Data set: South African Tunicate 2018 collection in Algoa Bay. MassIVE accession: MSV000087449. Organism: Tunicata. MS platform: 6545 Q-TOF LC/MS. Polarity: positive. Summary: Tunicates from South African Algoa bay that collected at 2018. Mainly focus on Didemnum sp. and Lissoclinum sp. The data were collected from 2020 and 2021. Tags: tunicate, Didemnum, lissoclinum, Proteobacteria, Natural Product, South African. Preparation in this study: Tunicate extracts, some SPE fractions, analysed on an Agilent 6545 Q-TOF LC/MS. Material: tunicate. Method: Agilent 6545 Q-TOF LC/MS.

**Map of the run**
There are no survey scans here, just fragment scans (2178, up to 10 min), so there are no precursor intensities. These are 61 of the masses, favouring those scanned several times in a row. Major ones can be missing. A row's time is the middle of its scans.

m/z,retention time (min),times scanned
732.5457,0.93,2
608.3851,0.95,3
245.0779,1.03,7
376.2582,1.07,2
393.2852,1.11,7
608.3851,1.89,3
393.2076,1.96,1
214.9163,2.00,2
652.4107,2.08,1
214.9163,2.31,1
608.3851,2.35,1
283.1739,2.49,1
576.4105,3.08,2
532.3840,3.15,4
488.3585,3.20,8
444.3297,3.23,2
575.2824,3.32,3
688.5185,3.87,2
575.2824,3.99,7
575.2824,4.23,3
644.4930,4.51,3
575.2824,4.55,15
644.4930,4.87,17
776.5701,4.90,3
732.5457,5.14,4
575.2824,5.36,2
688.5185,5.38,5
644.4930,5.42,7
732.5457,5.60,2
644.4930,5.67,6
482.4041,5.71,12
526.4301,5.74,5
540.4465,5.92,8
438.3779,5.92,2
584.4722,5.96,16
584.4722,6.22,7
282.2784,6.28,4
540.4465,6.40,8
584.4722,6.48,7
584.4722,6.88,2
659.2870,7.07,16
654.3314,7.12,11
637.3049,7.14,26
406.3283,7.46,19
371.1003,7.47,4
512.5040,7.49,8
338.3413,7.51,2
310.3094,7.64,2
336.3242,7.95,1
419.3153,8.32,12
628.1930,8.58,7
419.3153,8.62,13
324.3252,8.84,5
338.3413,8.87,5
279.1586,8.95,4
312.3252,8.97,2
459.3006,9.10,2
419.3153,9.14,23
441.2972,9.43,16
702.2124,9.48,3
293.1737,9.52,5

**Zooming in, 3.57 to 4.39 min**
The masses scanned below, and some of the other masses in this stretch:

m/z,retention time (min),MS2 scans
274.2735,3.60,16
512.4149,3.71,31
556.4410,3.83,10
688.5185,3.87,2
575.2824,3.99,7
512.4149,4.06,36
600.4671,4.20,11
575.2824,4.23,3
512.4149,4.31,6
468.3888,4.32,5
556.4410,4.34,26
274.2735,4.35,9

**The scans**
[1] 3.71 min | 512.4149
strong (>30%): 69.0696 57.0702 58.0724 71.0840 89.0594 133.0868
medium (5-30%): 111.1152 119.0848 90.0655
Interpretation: [M+NH4]+ of C26H54O8; a weak lead is Dodecylheptaglycol, CCCCCCCCCCCCOCCOCCOCCOCCOCCOCCOCCO or something close to it. Confidence 0.54.
Peak assignments:
  57.0702: C4H9+
  69.0696: C5H9+
  89.0594: C4H9O2+
  119.0848: C9H11+
  133.0868: C6H13O3+

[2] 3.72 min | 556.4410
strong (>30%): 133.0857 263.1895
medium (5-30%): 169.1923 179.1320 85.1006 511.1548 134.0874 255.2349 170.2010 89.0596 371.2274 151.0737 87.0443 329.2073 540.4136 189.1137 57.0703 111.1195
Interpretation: C28H62NO9+; most likely C28H58O9 as [M+NH4]+. No structure assigned.

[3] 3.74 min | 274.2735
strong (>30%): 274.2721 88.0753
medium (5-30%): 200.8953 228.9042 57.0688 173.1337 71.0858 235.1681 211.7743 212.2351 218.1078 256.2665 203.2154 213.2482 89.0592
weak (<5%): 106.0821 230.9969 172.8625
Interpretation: C16H36NO2+; most likely C16H35NO2 as [M+H]+. No structure assigned.

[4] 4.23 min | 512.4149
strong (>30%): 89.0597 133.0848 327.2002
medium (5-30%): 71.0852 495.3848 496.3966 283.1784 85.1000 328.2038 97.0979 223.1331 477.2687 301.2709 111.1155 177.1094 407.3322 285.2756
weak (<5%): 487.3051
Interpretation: Tentative composition C26H58NO8+. A better scan would help confirm this.

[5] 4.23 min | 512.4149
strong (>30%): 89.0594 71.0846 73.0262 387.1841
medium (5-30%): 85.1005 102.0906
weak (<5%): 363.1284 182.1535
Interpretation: Tentative composition C26H58NO8+. Confidence 0.77.
Peak assignments:
  71.0846: C5H11+
  85.1005: C6H13+
  89.0594: C4H9O2+

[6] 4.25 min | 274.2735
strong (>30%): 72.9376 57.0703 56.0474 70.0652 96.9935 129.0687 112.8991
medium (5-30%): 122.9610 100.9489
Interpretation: Tentative composition C16H36NO2+. Much of the strong signal is not assigned to this ion.

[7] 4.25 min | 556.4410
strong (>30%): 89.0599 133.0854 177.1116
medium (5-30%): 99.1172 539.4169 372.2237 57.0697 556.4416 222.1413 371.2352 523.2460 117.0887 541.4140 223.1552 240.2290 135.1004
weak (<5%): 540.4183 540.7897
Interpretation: [M+NH4]+ of C28H58O9; probably Octaethylene glycol monododecyl ether, CCCCCCCCCCCCOCCOCCOCCOCCOCCOCCOCCOCCO or a near isomer. Confidence 0.73.
Peak assignments:
  57.0697: C4H9+
  89.0599: C4H9O2+
  99.1172: C7H15+
  133.0854: C6H13O3+
  372.2237: C15H34NO9+
  539.4169: C28H59O9+
  556.4416: C28H62NO9+ (precursor)

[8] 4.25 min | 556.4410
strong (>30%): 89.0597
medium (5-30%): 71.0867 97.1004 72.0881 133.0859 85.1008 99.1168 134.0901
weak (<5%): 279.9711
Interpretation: [M+NH4]+ of C28H58O9; a weak lead is Octaethylene glycol monododecyl ether, CCCCCCCCCCCCOCCOCCOCCOCCOCCOCCOCCOCCO or something close to it. Confidence 0.52.
Peak assignments:
  85.1008: C6H13+
  89.0597: C4H9O2+
  97.1004: C7H13+
  99.1168: C7H15+
  133.0859: C6H13O3+
Candidates for C28H58O9 [M+NH4]+, with the chance of each:
  Octaethylene glycol monododecyl ether, CCCCCCCCCCCCOCCOCCOCCOCCOCCOCCOCCOCCO 38%
  other 62%

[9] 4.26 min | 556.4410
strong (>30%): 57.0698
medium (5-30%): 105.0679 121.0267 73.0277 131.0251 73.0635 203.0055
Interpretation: Tentative composition C28H62NO9+. Confidence 0.58.
Peak assignments:
  57.0698: C4H9+
  73.0277: C3H5O2+
Candidates for C28H58O9 [M+NH4]+, with the chance of each:
  Octaethylene glycol monododecyl ether, CCCCCCCCCCCCOCCOCCOCCOCCOCCOCCOCCOCCO 41%
  other 59%

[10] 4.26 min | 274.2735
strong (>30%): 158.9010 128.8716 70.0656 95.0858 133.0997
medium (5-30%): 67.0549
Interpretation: Tentative composition C16H36NO2+. Much of the strong signal is not assigned to this ion.

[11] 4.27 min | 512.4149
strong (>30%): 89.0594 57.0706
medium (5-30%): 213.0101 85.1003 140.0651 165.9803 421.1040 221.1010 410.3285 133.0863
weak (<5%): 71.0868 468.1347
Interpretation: [M+NH4]+ of C26H54O8; a weak lead is Dodecylheptaglycol, CCCCCCCCCCCCOCCOCCOCCOCCOCCOCCOCCO or something close to it. Confidence 0.50.
Peak assignments:
  57.0706: C4H9+
  85.1003: C6H13+
  89.0594: C4H9O2+
  133.0863: C6H13O3+
  221.1010: C9H17O6+
  410.3285: C24H44NO4+

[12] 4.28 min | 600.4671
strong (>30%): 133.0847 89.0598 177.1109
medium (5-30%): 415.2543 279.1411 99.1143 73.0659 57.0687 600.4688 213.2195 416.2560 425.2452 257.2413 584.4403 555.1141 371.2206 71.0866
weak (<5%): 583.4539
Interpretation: Ion formula C30H66NO10+; adduct and structure open. A better scan would help confirm this.

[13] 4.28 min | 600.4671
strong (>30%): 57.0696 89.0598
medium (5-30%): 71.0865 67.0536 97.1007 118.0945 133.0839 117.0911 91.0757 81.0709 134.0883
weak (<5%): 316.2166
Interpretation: [M+NH4]+ of C30H62O10; probably Polidocanol, CCCCCCCCCCCCOCCOCCOCCOCCOCCOCCOCCOCCOCCO or a near isomer. Confidence 0.83.
Peak assignments:
  57.0696: C4H9+
  67.0536: C5H7+
  71.0865: C5H11+
  89.0598: C4H9O2+
  91.0757: C4H11O2+
  97.1007: C7H13+
  117.0911: C6H13O2+

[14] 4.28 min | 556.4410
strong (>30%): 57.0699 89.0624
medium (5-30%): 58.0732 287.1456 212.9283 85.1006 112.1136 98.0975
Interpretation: C28H62NO9+; most likely C28H58O9 as [M+NH4]+. No structure assigned. Confidence 0.71.
Peak assignments:
  57.0699: C4H9+
  85.1006: C6H13+
Candidates for C28H58O9 [M+NH4]+, with the chance of each:
  Octaethylene glycol monododecyl ether, CCCCCCCCCCCCOCCOCCOCCOCCOCCOCCOCCOCCO 46%
  CCCCCCOCCOCCOCCOCCOCCOCCOCCOCCOCCCCCC 5%
  other 49%

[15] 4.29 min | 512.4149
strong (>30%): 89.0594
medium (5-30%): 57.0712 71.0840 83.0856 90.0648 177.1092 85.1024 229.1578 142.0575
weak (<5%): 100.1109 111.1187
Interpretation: C26H58NO8+; most likely C26H54O8 as [M+NH4]+. No structure assigned. A better scan would help confirm this. Confidence 0.76.
Peak assignments:
  83.0856: C6H11+
  89.0594: C4H9O2+
  229.1578: C16H21O+
Candidates for C26H54O8 [M+NH4]+, with the chance of each:
  Dodecylheptaglycol, CCCCCCCCCCCCOCCOCCOCCOCCOCCOCCOCCO 31%
  CCCCCCCC(CCCC)OCCOCCOCCOCCOCCOCCOCCO 5%
  other 64%

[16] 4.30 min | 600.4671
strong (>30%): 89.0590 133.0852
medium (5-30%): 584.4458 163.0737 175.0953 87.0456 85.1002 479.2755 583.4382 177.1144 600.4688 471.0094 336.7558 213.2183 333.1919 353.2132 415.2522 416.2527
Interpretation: [M+NH4]+ of C30H62O10; a weak lead is Polidocanol, CCCCCCCCCCCCOCCOCCOCCOCCOCCOCCOCCOCCOCCO or something close to it. Confidence 0.54.
Peak assignments:
  85.1002: C6H13+
  89.0590: C4H9O2+
  133.0852: C6H13O3+
  415.2522: C18H39O10+
  583.4382: C30H63O10+
  600.4688: C30H66NO10+ (precursor)

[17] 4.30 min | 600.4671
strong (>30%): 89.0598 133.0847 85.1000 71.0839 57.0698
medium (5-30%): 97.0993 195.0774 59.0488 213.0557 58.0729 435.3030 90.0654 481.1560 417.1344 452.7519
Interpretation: Ion formula C30H66NO10+; adduct and structure open. A better scan would help confirm this.

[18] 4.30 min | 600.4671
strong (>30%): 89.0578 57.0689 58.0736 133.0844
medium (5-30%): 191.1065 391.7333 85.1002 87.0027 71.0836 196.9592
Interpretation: Ion formula C30H66NO10+; adduct and structure open. A better scan would help confirm this. Much of the strong signal is not assigned to this ion.

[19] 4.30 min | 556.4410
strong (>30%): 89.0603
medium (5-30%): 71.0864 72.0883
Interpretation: Tentative composition C28H62NO9+. Confidence 0.66. Likely class: Organooxygen compounds.
Peak assignments:
  71.0864: C5H11+
  89.0603: C4H9O2+
Candidates for C28H58O9 [M+NH4]+, with the chance of each:
  Octaethylene glycol monododecyl ether, CCCCCCCCCCCCOCCOCCOCCOCCOCCOCCOCCOCCO 38%
  CCCCCCCOCCOCCOCCOCCOCCOCCOCCOCCOCC(C)CC 4%
  other 58%

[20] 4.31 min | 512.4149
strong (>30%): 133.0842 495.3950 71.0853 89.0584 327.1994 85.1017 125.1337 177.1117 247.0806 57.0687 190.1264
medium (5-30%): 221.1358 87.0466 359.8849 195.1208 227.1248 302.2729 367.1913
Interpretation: C26H58NO8+; most likely C26H54O8 as [M+NH4]+. No structure assigned.

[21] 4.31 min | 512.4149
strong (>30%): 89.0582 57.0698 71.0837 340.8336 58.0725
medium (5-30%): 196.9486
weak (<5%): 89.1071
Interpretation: Ion formula C26H58NO8+; adduct and structure open. A better scan would help confirm this. Much of the strong signal is not assigned to this ion.

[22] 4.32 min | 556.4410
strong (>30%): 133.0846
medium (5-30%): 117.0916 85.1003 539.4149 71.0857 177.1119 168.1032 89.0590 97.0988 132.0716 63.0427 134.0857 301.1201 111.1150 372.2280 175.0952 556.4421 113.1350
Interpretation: Ion formula C28H62NO9+; adduct and structure open.

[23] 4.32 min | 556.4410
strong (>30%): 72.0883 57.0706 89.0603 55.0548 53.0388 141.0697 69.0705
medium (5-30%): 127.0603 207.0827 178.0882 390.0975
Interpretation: Tentative composition C28H62NO9+. Confidence 0.70.
Peak assignments:
  53.0388: C4H5+
  55.0548: C4H7+
  57.0706: C4H9+
  69.0705: C5H9+
  89.0603: C4H9O2+
  141.0697: C11H9+

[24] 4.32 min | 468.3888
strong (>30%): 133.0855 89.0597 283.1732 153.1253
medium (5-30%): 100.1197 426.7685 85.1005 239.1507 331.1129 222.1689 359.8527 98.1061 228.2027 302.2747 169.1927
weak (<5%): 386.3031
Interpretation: Tentative composition C24H54NO7+.

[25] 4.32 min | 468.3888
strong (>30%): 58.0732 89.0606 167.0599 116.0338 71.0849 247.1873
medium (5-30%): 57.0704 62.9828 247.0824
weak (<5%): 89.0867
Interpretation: Tentative composition C24H54NO7+. Much of the strong signal is not assigned to this ion.

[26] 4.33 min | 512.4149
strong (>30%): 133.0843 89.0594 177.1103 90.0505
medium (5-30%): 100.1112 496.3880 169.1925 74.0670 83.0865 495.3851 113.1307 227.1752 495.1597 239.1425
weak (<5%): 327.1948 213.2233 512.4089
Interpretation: Tentative composition C26H58NO8+. Much of the strong signal is not assigned to this ion.

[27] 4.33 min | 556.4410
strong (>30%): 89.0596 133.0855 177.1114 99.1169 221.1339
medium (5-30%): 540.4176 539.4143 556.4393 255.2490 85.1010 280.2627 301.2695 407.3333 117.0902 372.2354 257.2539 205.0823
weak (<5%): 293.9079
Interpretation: [M+NH4]+ of C28H58O9; a weak lead is Octaethylene glycol monododecyl ether, CCCCCCCCCCCCOCCOCCOCCOCCOCCOCCOCCOCCO or something close to it. Confidence 0.52. Likely class: Organooxygen compounds.
Peak assignments:
  85.1010: C6H13+
  89.0596: C4H9O2+
  99.1169: C7H15+
  117.0902: C6H13O2+
  133.0855: C6H13O3+
  280.2627: C18H34NO+
  539.4143: C28H59O9+
  556.4393: C28H62NO9+ (precursor)
Candidates for C28H58O9 [M+NH4]+, with the chance of each:
  Octaethylene glycol monododecyl ether, CCCCCCCCCCCCOCCOCCOCCOCCOCCOCCOCCOCCO 33%
  other 67%

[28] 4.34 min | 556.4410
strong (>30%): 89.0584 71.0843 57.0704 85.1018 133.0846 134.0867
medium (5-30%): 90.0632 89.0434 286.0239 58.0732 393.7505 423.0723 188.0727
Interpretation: Ion formula C28H62NO9+; adduct and structure open. A better scan would help confirm this.

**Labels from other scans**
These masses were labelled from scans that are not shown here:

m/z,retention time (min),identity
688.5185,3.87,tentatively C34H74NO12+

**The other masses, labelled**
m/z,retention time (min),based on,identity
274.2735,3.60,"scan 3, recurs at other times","probably C16H35NO2 [M+H]+ (perhaps background, or a peak's tail)"
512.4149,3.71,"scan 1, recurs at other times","tentatively Dodecylheptaglycol or an isomer, C26H54O8 [M+NH4]+, usually a lab contaminant (perhaps background, or a peak's tail)"
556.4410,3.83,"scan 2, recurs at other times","probably C28H58O9 [M+NH4]+ (perhaps background, or a peak's tail)"
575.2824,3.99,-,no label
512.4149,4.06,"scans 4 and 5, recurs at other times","tentatively C26H58NO8+ (perhaps background, or a peak's tail)"
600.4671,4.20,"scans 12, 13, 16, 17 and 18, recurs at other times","likely Polidocanol or an isomer, C30H62O10 [M+NH4]+, usually a lab contaminant (perhaps background, or a peak's tail)"
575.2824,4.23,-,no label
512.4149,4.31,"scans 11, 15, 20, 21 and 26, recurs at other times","tentatively Dodecylheptaglycol or an isomer, C26H54O8 [M+NH4]+, usually a lab contaminant (perhaps background, or a peak's tail)"
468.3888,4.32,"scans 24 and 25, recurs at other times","tentatively C24H54NO7+ (perhaps background, or a peak's tail)"
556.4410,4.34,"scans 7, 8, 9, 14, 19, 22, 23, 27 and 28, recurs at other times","likely Octaethylene glycol monododecyl ether or an isomer, C28H58O9 [M+NH4]+, usually a lab contaminant (perhaps background, or a peak's tail)"
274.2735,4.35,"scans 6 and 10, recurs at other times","tentatively C16H36NO2+ (the spectrum may be mixed) (perhaps background, or a peak's tail)"